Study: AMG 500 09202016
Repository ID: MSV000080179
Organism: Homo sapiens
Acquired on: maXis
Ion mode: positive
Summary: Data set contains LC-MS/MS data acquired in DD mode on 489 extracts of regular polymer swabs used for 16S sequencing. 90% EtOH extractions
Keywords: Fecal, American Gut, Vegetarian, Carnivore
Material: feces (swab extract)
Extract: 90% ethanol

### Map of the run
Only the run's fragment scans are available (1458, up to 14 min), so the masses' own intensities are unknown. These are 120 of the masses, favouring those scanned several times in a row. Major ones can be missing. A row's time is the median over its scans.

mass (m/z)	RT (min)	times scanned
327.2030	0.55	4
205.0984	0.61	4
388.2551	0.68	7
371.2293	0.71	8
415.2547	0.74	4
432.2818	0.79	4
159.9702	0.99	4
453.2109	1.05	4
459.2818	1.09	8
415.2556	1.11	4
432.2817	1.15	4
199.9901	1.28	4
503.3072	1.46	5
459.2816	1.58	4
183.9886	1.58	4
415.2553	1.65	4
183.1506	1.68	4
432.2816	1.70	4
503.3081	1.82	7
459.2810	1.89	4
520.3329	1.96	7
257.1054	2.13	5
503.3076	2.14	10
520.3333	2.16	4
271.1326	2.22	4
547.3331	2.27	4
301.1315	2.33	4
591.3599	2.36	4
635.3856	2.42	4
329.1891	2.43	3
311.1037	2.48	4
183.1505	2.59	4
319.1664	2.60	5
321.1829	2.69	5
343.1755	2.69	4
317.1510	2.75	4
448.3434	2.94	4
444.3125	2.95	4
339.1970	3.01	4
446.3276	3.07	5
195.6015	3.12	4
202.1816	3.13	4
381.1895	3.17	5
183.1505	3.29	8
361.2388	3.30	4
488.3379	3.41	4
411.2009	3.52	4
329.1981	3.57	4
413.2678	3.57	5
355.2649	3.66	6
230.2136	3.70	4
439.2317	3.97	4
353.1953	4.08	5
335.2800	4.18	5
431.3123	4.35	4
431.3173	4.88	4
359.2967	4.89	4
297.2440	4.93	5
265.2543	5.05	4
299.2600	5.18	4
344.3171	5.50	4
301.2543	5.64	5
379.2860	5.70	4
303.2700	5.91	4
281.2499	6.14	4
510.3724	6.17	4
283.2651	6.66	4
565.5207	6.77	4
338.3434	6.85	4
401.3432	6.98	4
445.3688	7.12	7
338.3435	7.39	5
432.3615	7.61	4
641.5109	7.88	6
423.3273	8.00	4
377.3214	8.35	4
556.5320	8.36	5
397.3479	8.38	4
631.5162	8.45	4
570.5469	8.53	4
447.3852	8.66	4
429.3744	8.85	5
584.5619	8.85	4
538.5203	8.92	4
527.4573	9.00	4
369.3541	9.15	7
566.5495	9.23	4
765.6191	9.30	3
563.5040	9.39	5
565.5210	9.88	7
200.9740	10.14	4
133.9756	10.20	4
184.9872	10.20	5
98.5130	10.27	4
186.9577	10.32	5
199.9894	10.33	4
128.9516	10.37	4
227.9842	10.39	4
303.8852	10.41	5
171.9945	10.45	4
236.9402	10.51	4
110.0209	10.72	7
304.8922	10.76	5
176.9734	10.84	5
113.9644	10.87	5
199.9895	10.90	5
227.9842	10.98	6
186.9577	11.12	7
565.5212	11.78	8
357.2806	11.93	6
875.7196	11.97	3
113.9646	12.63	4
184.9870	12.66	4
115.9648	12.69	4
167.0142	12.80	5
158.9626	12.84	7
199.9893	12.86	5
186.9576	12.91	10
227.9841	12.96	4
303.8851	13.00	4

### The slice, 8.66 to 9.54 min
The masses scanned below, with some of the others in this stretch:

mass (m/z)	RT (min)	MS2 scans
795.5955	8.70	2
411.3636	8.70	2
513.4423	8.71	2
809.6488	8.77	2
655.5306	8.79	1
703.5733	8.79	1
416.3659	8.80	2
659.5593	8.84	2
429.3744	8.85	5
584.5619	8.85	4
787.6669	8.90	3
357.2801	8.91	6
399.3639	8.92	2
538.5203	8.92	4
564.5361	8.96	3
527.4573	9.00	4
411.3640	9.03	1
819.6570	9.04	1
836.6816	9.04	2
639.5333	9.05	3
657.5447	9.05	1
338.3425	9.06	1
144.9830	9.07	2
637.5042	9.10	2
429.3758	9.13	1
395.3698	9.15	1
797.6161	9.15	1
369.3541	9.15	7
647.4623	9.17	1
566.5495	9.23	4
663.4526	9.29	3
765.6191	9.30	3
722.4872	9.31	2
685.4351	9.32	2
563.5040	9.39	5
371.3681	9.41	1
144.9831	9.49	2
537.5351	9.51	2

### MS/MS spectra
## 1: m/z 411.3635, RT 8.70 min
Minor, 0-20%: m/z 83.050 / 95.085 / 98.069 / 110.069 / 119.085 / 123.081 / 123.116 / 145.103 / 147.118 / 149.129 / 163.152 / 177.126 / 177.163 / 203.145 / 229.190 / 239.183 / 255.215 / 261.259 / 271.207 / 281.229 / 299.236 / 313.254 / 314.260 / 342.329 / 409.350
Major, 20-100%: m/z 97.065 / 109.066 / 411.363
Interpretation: The ion is C29H47O+. Confidence 1.00. Likely class: Steroids and steroid derivatives.
Peak assignments: 411.363 = C29H47O+ precursor; 313.254 = C22H33O+ loss of C7H14; 299.236 = C21H31O+; 281.229 = C21H29+; 271.207 = C19H27O+; 261.259 = C19H33+; 203.145 = C14H19O+; 147.118 = C11H15+; 145.103 = C11H13+; 123.081 = C8H11O+; 119.085 = C9H11+; 109.066 = C7H9O+; 97.065 = C6H9O+; 95.085 = C7H11+; 83.050 = C5H7O+

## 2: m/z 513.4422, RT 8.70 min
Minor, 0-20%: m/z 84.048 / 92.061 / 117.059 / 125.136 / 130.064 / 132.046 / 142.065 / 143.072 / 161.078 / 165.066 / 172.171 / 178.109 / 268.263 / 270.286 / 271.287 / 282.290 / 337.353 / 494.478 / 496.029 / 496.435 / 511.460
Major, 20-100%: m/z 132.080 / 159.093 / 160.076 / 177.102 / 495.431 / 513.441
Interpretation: [M+H]+ of C33H56N2O2; probably N-[2-(5-hydroxy-1H-indol-3-yl)ethyl]tricosanamide, CCCCCCCCCCCCCCCCCCCCCCC(=O)NCCc1c[nH]c2ccc(O)cc12 or a near isomer. Confidence 0.72. Likely class: Indoles and derivatives.
Peak assignments: 513.441 = C33H57N2O2+ precursor; 495.431 = C33H55N2O+ loss of H2O; 268.263 = C17H34NO+; 177.102 = C10H13N2O+; 160.076 = C10H10NO+; 159.093 = C10H11N2+; 142.065 = C10H8N+; 132.080 = C9H10N+; 132.046 = C8H6NO+

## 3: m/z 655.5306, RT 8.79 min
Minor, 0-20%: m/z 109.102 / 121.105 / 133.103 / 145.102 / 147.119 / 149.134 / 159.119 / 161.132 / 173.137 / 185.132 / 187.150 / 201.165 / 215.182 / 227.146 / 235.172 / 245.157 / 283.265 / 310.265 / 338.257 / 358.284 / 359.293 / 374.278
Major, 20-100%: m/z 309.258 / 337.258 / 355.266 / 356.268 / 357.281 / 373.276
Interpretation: Likely formula C42H70O5 ([M+H]+, ion C42H71O5+). Confidence 0.93. Likely class: Steroids and steroid derivatives.
Peak assignments: 373.276 = C24H37O3+; 357.281 = C24H37O2+; 355.266 = C24H35O2+; 309.258 = C23H33+; 283.265 = C18H35O2+; 245.157 = C16H21O2+; 235.172 = C15H23O2+; 227.146 = C16H19O+; 215.182 = C16H23+; 201.165 = C15H21+; 187.150 = C14H19+; 185.132 = C14H17+; 161.132 = C12H17+; 149.134 = C11H17+; 145.102 = C11H13+; 133.103 = C10H13+; 109.102 = C8H13+
Possible structures for C42H70O5 [M+H]+ (probability): 12-keto lithocholic acid-oleic acid, CCCCCCCCC=CCCCCCCCC(=O)OC1CCC2(C)C(CCC3C2CC(=O)C2(C)C(C(C)CCC(=O)O)CCC32)C1 (in silico), p=0.19; not listed, p=0.81

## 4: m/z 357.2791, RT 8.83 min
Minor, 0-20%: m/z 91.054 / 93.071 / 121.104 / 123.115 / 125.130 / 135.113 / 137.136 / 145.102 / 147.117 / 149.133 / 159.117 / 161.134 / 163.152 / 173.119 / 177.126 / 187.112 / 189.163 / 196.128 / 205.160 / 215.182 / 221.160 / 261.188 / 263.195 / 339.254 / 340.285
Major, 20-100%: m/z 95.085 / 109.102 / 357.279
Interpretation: The ion is C24H37O2+. Confidence 0.98. Likely class: Steroids and steroid derivatives. Possibly formed in the source.
Peak assignments: 357.279 = C24H37O2+ precursor; 261.188 = C17H25O2+ loss of C7H12; 215.182 = C16H23+; 205.160 = C14H21O+; 189.163 = C14H21+; 187.112 = C13H15O+; 161.134 = C12H17+; 159.117 = C12H15+; 149.133 = C11H17+; 147.117 = C11H15+; 145.102 = C11H13+; 109.102 = C8H13+; 95.085 = C7H11+; 93.071 = C7H9+; 91.054 = C7H7+

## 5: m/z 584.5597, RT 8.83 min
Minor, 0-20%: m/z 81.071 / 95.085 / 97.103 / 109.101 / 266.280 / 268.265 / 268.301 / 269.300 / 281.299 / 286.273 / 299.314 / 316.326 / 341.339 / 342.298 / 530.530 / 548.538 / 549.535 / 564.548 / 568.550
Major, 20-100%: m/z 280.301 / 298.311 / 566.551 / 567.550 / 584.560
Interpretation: Likely formula C36H73NO4 ([M+H]+, ion C36H74NO4+). Confidence 0.97.
Peak assignments: 584.560 = C36H74NO4+ precursor; 566.551 = C36H72NO3+ loss of H2O; 316.326 = C19H42NO2+; 298.311 = C19H40NO+; 280.301 = C19H38N+; 268.301 = C18H38N+; 268.265 = C17H34NO+; 109.101 = C8H13+; 95.085 = C7H11+

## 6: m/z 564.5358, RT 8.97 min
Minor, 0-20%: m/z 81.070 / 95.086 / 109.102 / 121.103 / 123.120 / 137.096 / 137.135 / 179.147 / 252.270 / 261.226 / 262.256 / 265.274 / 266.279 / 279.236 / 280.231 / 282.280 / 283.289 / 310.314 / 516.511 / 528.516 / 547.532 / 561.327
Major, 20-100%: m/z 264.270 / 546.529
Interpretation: ceramide; Cer 18:1;O2/18:1; C36H69NO3; [M+H]+. Double-bond positions are not determined.
Peak assignments: 546.529 = C36H68NO2+ loss of H2O; 310.314 = C20H40NO+; 282.280 = C18H36NO+; 264.270 = C18H34N+; 262.256 = C18H32N+; 252.270 = C17H34N+; 95.086 = C7H11+

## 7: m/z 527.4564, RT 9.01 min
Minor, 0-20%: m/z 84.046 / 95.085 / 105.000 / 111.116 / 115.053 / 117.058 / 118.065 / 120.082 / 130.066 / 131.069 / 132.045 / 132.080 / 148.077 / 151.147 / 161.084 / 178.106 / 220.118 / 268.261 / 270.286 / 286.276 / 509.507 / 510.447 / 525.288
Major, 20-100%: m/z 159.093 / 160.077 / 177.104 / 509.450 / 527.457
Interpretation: [M+H]+ of C34H58N2O2; probably N-lignoceroyl-5-hydroxytryptamide, CCCCCCCCCCCCCCCCCCCCCCCC(=O)NCCc1c[nH]c2ccc(O)cc12 or a near isomer. Confidence 0.77.
Peak assignments: 527.457 = C34H59N2O2+ precursor; 509.450 = C34H57N2O+ loss of H2O; 177.104 = C10H13N2O+; 160.077 = C10H10NO+; 159.093 = C10H11N2+; 132.080 = C9H10N+; 132.045 = C8H6NO+; 130.066 = C9H8N+; 120.082 = C8H10N+; 118.065 = C8H8N+; 95.085 = C7H11+; 84.046 = C4H6NO+

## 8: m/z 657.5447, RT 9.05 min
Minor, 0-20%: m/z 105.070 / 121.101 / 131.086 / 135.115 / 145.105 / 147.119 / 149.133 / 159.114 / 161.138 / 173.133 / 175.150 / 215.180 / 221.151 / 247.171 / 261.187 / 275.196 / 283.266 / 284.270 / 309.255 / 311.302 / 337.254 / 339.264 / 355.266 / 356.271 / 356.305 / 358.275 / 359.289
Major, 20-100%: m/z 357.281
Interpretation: Likely formula C42H72O5 ([M+H]+, ion C42H73O5+). Confidence 0.74.
Peak assignments: 357.281 = C24H37O2+; 355.266 = C24H35O2+; 337.254 = C24H33O+; 283.266 = C18H35O2+; 261.187 = C17H25O2+; 247.171 = C16H23O2+; 215.180 = C16H23+; 175.150 = C13H19+; 173.133 = C13H17+; 149.133 = C11H17+; 131.086 = C10H11+; 121.101 = C9H13+; 105.070 = C8H9+
Possible structures for C42H72O5 [M+H]+ (probability): CCCCCCCCC=CCCCCCCCC(=O)OC1CCC2(C)C(CCC3C2CC(O)C2(C)C(C(C)CCC(=O)O)CCC32)C1, p=0.22; CCCCCCCCC=CCCCCCCCC(=O)OC1CCC2(C)C(C1)CC(O)C1C2CCC2(C)C(C(C)CCC(=O)O)CCC12 (in silico), p=0.11; CCCCCCCCC=CCCCCCCCC(=O)OC1CC2CC(O)CCC2(C)C2CCC3(C)C(C(C)CCC(=O)O)CCC3C12, p=0.05; not listed, p=0.62

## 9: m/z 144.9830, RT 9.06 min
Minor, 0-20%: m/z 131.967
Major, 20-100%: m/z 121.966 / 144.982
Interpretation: Best ion formula, uncertain: C2H7ClO3P+. A better scan would help confirm this. Some main peaks are unassigned, so the spectrum may be mixed.

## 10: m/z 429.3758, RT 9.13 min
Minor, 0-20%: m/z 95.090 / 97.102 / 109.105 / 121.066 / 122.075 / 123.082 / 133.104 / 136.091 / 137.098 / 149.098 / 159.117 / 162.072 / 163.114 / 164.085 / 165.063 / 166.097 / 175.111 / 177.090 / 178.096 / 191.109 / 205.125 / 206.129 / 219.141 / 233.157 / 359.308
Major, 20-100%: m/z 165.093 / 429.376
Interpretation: Best ion formula, uncertain: C29H49O2+. Confidence 0.56.
Peak assignments: 429.376 = C29H49O2+ precursor; 205.125 = C13H17O2+; 191.109 = C12H15O2+; 177.090 = C11H13O2+; 165.093 = C10H13O2+; 163.114 = C11H15O+; 149.098 = C10H13O+; 137.098 = C9H13O+; 121.066 = C8H9O+

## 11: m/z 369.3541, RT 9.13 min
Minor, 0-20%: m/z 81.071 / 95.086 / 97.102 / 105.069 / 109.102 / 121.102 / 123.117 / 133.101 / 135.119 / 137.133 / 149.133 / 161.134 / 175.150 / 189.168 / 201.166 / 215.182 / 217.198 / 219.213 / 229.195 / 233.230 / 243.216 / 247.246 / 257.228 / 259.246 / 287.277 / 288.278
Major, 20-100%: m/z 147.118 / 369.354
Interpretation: Tentatively Cholesterol, CC(C)CCCC(C)C1CCC2C3CC=C4CC(O)CCC4(C)C3CCC12C (C27H46O, [M+H-H2O]+). Confidence 0.61. Likely class: Steroids and steroid derivatives.
Peak assignments: 369.354 = C27H45+ precursor; 287.277 = C21H35+ loss of C6H10; 257.228 = C19H29+; 233.230 = C17H29+; 229.195 = C17H25+; 219.213 = C16H27+; 217.198 = C16H25+; 215.182 = C16H23+; 201.166 = C15H21+; 175.150 = C13H19+; 161.134 = C12H17+; 149.133 = C11H17+; 147.118 = C11H15+; 137.133 = C10H17+; 133.101 = C10H13+; 123.117 = C9H15+; 121.102 = C9H13+; 109.102 = C8H13+; 105.069 = C8H9+; 97.102 = C7H13+; 95.086 = C7H11+; 81.071 = C6H9+
Possible structures for C27H46O [M+H-H2O]+ (probability): Cholesterol, CC(C)CCCC(C)C1CCC2C3CC=C4CC(O)CCC4(C)C3CCC12C, p=0.61; not listed, p=0.39

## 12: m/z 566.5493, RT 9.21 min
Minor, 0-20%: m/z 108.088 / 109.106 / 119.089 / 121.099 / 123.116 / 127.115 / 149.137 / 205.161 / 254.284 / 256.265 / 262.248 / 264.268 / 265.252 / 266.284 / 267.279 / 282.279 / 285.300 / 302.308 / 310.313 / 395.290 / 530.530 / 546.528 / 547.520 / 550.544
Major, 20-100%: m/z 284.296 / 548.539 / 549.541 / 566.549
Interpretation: A weak lead: Cer 36:1;O2, C36H71NO3, [M+H]+. Confidence 0.54.
Peak assignments: 566.549 = C36H72NO3+ precursor; 548.539 = C36H70NO2+ loss of H2O; 530.530 = C36H68NO+ loss of 2 H2O; 310.313 = C20H40NO+; 302.308 = C18H40NO2+; 284.296 = C18H38NO+; 282.279 = C18H36NO+; 266.284 = C18H36N+; 265.252 = C18H33O+; 264.268 = C18H34N+; 256.265 = C16H34NO+; 254.284 = C17H36N+; 205.161 = C14H21O+; 123.116 = C9H15+

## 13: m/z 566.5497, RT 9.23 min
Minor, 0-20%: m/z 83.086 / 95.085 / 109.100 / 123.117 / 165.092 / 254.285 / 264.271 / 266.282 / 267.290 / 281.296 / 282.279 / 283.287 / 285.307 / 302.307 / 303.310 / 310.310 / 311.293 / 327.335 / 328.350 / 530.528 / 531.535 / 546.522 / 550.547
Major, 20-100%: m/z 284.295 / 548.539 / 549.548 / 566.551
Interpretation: A weak lead: Cer 36:1;O2, C36H71NO3, [M+H]+. Confidence 0.56.
Peak assignments: 566.551 = C36H72NO3+ precursor; 548.539 = C36H70NO2+ loss of H2O; 530.528 = C36H68NO+ loss of 2 H2O; 302.307 = C18H40NO2+; 284.295 = C18H38NO+; 282.279 = C18H36NO+; 95.085 = C7H11+

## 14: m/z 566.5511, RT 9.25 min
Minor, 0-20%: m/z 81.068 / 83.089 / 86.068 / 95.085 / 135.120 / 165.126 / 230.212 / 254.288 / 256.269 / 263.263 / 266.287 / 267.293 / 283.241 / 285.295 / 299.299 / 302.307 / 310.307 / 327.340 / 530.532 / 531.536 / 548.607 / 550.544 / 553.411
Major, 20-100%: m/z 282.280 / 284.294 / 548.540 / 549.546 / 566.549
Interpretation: A weak lead: Cer 36:1;O2, C36H71NO3, [M+H]+. Confidence 0.55.
Peak assignments: 566.549 = C36H72NO3+ precursor; 548.540 = C36H70NO2+ loss of H2O; 530.532 = C36H68NO+ loss of 2 H2O; 302.307 = C18H40NO2+; 299.299 = C19H39O2+; 284.294 = C18H38NO+; 282.280 = C18H36NO+; 266.287 = C18H36N+; 254.288 = C17H36N+; 95.085 = C7H11+

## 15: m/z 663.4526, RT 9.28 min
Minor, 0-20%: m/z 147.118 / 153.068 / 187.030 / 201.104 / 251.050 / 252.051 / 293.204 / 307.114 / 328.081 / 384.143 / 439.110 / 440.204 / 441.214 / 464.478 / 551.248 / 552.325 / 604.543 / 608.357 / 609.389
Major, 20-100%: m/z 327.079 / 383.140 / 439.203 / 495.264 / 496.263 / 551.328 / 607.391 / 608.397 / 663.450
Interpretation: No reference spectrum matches. Formula: undetermined. Losses from the precursor: C4H8 to 607.391. Small ions: 147.118 C11H15+.

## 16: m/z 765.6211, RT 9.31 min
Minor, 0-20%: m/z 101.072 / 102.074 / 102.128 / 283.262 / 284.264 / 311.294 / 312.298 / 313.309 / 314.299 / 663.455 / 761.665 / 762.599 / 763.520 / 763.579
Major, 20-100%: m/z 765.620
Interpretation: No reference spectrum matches. Formula: undetermined. Small ions: 102.128 C6H16N+, 101.072 C4H9N2O+.

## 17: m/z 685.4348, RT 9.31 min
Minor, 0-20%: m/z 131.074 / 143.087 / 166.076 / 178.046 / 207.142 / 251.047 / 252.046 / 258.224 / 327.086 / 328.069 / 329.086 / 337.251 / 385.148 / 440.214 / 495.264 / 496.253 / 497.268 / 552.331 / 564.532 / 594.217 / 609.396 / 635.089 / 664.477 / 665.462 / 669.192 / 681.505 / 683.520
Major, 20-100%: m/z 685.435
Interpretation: Best ion formula, uncertain: C42H63NaO4P+. This ion alone may not settle the call.

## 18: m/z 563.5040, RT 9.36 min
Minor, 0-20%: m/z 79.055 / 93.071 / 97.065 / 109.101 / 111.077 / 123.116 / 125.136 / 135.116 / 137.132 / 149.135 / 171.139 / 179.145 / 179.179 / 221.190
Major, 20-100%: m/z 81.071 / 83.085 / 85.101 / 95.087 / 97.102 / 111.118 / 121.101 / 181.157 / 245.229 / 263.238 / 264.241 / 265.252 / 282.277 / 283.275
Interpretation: Best ion formula, uncertain: C36H67O4+. A better scan would help confirm this. Confidence 0.88.
Peak assignments: 265.252 = C18H33O+; 263.238 = C18H31O+; 245.229 = C18H29+; 221.190 = C15H25O+; 179.179 = C13H23+; 179.145 = C12H19O+; 171.139 = C10H19O2+; 149.135 = C11H17+; 123.116 = C9H15+; 121.101 = C9H13+; 111.118 = C8H15+; 109.101 = C8H13+; 97.102 = C7H13+; 97.065 = C6H9O+; 95.087 = C7H11+; 93.071 = C7H9+; 85.101 = C6H13+; 83.085 = C6H11+; 81.071 = C6H9+; 79.055 = C6H7+

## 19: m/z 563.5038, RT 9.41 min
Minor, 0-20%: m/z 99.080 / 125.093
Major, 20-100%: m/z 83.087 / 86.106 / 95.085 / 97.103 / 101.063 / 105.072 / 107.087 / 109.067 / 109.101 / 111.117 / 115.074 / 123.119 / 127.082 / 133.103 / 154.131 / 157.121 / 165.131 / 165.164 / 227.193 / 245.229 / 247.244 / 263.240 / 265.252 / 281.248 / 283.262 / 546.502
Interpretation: Best ion formula, uncertain: C36H67O4+. A better scan would help confirm this. Confidence 0.78.
Peak assignments: 281.248 = C18H33O2+; 265.252 = C18H33O+; 263.240 = C18H31O+; 247.244 = C18H31+; 245.229 = C18H29+; 165.164 = C12H21+; 133.103 = C10H13+; 123.119 = C9H15+; 111.117 = C8H15+; 109.101 = C8H13+; 107.087 = C8H11+; 99.080 = C6H11O+; 97.103 = C7H13+; 95.085 = C7H11+; 83.087 = C6H11+

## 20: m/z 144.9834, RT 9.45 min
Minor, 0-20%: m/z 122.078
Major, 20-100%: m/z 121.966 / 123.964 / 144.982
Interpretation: The ion is C5H2N2NaS+. Some main peaks are unassigned, so the spectrum may be mixed.

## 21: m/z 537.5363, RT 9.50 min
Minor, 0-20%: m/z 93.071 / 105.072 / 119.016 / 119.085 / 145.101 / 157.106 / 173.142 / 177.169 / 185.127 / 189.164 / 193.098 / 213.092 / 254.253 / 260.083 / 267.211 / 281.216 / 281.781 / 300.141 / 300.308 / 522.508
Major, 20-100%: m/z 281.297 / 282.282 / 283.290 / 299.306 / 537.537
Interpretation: Tentatively N-[2-(hexadecanoylamino)ethyl]hexadecanamide, CCCCCCCCCCCCCCCC(=O)NCCNC(=O)CCCCCCCCCCCCCCC or a related isomer (C34H68N2O2, [M+H]+). Confidence 0.65. Likely class: Fatty Acyls.
Peak assignments: 537.537 = C34H69N2O2+ precursor; 299.306 = C18H39N2O+; 282.282 = C18H36NO+; 281.297 = C18H37N2+; 189.164 = C14H21+; 119.085 = C9H11+; 93.071 = C7H9+

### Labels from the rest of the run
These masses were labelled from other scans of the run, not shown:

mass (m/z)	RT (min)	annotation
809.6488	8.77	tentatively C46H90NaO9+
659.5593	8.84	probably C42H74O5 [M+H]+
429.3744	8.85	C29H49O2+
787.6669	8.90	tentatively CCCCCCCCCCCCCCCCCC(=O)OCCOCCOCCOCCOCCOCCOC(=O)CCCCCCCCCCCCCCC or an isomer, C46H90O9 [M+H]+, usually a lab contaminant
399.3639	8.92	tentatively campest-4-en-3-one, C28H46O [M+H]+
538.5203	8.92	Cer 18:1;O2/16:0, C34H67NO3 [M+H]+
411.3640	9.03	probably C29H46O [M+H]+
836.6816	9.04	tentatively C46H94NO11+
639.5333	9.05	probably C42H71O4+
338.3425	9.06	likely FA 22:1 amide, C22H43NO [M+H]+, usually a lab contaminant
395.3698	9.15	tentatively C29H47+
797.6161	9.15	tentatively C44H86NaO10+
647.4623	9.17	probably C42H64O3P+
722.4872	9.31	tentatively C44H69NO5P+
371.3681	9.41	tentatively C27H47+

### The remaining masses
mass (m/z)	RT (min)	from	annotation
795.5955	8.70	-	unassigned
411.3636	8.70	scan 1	C29H47O+
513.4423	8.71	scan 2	likely N-[2-(5-hydroxy-1H-indol-3-yl)ethyl]tricosanamide or an isomer, C33H56N2O2 [M+H]+
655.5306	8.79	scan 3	probably C42H70O5 [M+H]+
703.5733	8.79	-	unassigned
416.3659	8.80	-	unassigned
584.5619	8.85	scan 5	probably C36H73NO4 [M+H]+
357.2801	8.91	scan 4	C24H37O2+
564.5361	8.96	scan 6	Cer 18:1;O2/18:1, C36H69NO3 [M+H]+
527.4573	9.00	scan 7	likely N-lignoceroyl-5-hydroxytryptamide or an isomer, C34H58N2O2 [M+H]+
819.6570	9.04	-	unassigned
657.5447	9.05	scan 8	probably C42H72O5 [M+H]+
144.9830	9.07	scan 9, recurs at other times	tentatively C2H7ClO3P+ (the spectrum may be mixed) (perhaps background, or a peak's tail)
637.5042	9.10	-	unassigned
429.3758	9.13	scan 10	tentatively C29H49O2+
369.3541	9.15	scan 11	tentatively Cholesterol, C27H46O [M+H-H2O]+
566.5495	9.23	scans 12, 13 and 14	tentatively Cer 36:1;O2, C36H71NO3 [M+H]+
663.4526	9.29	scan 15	unassigned
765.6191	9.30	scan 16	unassigned
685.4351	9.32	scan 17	tentatively C42H63NaO4P+
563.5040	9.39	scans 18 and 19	tentatively C36H67O4+
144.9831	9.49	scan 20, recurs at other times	probably C5H2N2NaS+ (the spectrum may be mixed) (perhaps background, or a peak's tail)
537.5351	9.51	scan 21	tentatively N-[2-(hexadecanoylamino)ethyl]hexadecanamide or an isomer, C34H68N2O2 [M+H]+, usually a lab contaminant